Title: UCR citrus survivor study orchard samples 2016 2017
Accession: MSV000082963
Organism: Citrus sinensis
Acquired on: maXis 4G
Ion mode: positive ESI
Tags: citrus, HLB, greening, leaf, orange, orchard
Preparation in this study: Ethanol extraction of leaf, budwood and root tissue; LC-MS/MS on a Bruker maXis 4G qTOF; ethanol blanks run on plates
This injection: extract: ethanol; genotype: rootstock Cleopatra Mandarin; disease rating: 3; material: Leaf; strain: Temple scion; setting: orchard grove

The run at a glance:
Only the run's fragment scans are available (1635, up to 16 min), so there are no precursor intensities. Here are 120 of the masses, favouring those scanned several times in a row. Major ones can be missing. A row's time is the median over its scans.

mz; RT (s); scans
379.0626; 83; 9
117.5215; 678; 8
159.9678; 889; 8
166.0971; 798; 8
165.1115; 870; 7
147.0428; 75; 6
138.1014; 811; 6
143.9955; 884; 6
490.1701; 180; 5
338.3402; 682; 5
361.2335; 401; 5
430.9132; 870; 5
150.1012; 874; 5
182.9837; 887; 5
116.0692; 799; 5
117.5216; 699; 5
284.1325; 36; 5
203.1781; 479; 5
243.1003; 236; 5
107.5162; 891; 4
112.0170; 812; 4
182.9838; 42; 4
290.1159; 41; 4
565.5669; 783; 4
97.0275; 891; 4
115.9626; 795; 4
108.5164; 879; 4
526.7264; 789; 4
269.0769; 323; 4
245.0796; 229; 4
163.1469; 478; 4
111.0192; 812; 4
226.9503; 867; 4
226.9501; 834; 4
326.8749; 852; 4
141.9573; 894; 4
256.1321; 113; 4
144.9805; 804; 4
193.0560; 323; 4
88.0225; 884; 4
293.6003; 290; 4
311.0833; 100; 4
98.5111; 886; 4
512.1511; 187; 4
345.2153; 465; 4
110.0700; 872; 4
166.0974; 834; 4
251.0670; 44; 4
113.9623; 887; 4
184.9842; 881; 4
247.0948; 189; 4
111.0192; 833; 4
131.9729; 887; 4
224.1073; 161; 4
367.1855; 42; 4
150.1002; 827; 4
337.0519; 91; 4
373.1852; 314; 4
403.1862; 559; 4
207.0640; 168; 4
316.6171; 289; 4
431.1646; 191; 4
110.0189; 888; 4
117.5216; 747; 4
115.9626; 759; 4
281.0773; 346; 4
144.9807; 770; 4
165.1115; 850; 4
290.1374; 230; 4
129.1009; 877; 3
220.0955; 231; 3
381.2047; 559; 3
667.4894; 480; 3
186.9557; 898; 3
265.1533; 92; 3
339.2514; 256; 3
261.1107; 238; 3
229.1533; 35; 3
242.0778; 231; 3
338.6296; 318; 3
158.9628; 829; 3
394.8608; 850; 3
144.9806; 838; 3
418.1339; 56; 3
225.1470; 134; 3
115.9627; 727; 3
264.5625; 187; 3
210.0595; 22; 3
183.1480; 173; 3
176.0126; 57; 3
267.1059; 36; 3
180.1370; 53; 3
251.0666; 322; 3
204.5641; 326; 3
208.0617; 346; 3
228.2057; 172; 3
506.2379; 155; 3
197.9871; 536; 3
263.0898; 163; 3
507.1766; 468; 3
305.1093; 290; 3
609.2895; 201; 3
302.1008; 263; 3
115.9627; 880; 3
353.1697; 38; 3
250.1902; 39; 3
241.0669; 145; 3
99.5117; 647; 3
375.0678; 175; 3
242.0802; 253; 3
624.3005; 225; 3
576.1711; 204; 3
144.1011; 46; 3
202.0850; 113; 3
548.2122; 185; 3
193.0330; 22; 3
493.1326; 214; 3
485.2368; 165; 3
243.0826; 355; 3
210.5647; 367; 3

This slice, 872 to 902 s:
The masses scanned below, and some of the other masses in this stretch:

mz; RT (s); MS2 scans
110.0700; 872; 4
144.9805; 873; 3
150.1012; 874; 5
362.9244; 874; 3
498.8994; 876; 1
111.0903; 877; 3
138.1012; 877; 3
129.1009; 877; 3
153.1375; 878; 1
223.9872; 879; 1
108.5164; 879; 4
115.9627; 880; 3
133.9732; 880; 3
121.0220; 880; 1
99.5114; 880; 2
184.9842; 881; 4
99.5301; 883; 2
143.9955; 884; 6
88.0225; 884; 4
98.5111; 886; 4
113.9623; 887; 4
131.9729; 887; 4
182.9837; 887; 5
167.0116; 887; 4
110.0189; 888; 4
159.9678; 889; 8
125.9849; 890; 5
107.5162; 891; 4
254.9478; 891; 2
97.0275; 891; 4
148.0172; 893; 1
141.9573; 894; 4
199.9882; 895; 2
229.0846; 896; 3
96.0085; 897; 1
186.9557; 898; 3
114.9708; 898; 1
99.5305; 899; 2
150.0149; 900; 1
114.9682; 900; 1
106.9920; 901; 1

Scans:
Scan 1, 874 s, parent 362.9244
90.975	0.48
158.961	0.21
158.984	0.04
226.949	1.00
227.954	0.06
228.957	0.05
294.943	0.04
Likely salt cluster ion.

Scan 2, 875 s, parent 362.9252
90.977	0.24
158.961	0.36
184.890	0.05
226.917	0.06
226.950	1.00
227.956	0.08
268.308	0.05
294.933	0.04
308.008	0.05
Likely salt cluster ion.

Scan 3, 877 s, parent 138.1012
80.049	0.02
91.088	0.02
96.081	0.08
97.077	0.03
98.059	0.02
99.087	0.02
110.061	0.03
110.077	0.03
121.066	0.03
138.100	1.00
Ion formula C7H12N3+; adduct and structure open. A better scan would help confirm this.

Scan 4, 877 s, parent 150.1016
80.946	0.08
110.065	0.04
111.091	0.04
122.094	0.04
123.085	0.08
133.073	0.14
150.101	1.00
Best ion formula, uncertain: C8H12N3+. A better scan would help confirm this.

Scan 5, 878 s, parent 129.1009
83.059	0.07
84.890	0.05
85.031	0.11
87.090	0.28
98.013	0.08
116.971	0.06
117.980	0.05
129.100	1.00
Best ion formula, uncertain: C6H13N2O+. A better scan would help confirm this.

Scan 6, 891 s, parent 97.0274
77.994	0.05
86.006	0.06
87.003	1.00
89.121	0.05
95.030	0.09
Best ion formula, uncertain: C5H5O2+. A better scan would help confirm this.

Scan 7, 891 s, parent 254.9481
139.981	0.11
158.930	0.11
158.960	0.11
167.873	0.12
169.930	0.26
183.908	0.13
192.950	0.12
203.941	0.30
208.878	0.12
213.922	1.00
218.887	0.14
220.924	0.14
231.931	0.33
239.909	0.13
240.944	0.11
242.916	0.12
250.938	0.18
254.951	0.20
Best ion formula, uncertain: C7H6Cl3N2O2+. A better scan would help confirm this. Much of the strong signal is not assigned to this ion.

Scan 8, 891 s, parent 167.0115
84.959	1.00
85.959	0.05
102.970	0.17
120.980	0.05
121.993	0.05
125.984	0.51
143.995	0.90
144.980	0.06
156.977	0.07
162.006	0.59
Likely inorganic or metal-containing ion.

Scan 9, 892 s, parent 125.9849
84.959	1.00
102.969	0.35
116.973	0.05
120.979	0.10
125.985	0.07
Probably not a sample metabolite as such: calcium adduct ion, CaC3H4NO2+.

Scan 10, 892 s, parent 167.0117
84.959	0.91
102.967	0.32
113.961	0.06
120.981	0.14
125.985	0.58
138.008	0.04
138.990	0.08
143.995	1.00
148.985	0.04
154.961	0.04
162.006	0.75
Likely inorganic or metal-containing ion.

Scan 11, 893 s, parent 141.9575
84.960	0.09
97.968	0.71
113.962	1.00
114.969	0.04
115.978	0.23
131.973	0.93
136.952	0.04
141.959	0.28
Likely inorganic or metal-containing ion.

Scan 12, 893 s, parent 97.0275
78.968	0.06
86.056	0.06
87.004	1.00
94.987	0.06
Best ion formula, uncertain: C5H5O2+. A better scan would help confirm this.

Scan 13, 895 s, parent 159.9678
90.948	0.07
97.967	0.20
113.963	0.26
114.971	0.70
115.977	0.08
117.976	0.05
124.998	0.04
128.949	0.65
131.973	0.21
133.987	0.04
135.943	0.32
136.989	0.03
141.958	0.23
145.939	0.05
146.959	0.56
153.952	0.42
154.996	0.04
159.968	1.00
Likely inorganic or metal-containing ion.

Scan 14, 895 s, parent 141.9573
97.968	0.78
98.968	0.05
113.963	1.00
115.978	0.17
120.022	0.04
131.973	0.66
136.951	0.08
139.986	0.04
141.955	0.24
Likely inorganic or metal-containing ion.

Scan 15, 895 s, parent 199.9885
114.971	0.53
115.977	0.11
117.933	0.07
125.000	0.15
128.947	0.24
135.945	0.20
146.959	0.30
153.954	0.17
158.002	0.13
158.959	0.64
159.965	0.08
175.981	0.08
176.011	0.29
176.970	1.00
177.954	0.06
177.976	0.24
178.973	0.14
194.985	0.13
Likely inorganic or metal-containing ion.

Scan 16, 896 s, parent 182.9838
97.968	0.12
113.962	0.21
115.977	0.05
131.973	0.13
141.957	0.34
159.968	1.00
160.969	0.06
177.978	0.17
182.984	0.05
Likely inorganic or metal-containing ion.

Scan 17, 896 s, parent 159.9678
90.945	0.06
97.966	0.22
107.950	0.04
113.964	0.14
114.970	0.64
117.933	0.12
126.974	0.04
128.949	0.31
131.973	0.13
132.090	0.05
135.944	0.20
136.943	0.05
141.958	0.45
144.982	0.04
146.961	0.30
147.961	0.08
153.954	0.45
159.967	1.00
Likely inorganic or metal-containing ion.

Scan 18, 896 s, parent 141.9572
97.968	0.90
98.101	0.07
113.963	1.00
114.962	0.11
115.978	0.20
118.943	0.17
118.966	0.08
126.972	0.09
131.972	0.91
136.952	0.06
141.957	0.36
Likely inorganic or metal-containing ion.

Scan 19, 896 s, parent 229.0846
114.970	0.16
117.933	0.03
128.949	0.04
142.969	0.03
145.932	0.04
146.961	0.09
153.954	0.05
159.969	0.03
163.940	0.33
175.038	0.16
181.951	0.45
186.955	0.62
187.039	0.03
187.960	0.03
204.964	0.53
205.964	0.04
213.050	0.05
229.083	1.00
Ion C14H13O3+, likely [M+H]+ of C14H12O3; structure open. Much of the strong signal is not assigned to this ion.

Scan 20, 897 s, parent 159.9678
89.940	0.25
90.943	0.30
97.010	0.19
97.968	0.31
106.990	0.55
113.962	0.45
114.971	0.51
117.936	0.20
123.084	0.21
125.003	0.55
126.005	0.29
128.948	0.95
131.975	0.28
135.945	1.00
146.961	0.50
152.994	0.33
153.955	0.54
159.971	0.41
Likely inorganic or metal-containing ion.

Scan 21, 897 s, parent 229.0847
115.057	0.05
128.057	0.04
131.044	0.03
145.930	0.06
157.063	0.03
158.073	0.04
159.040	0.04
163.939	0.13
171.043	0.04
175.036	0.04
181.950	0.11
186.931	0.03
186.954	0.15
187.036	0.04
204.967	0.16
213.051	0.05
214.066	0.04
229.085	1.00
Ion formula C14H13O3+; adduct and structure open. A better scan would help confirm this.

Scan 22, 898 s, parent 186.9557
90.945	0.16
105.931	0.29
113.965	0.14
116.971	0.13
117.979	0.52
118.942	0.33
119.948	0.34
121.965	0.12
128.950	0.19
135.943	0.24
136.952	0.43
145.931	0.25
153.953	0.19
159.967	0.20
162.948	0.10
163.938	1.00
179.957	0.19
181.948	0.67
Likely inorganic or metal-containing ion.

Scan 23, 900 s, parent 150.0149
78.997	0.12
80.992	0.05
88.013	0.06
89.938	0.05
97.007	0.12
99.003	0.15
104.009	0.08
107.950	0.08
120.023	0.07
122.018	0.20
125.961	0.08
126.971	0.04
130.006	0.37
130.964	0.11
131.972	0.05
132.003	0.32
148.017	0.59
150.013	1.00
Precursor loses H2O to 132.003, CH2O2 to 104.009.

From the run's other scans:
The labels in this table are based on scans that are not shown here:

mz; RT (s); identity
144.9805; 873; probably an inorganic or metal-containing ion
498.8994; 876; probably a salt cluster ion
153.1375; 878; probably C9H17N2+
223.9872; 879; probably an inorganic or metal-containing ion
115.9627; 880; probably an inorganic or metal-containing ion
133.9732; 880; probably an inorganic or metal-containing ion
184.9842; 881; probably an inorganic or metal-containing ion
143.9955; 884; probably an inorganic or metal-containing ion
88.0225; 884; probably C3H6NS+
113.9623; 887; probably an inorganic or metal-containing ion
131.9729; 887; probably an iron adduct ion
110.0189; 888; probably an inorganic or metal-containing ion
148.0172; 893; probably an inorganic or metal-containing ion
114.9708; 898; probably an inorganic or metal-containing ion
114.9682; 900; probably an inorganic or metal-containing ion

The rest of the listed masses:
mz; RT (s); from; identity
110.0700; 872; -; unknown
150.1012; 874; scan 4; tentatively C8H12N3+
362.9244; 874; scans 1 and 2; probably a salt cluster ion
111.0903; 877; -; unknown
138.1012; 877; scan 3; probably C7H12N3+
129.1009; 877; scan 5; tentatively C6H13N2O+
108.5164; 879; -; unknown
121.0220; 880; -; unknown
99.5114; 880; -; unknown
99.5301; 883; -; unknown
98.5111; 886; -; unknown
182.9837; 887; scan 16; probably an inorganic or metal-containing ion
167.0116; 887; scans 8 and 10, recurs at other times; probably an inorganic or metal-containing ion (perhaps background, or a peak's tail)
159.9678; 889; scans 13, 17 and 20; probably an inorganic or metal-containing ion
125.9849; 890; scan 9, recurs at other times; probably a calcium adduct ion (perhaps background, or a peak's tail)
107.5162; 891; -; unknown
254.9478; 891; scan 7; tentatively C7H6Cl3N2O2+ (the spectrum may be mixed)
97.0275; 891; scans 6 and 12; tentatively C5H5O2+
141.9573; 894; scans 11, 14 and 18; probably an inorganic or metal-containing ion
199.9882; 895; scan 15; probably an inorganic or metal-containing ion
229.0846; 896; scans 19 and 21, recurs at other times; probably C14H12O3 [M+H]+ (the spectrum may be mixed) (perhaps background, or a peak's tail)
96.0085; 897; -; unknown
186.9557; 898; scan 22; probably an inorganic or metal-containing ion
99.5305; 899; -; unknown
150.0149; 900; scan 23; unknown
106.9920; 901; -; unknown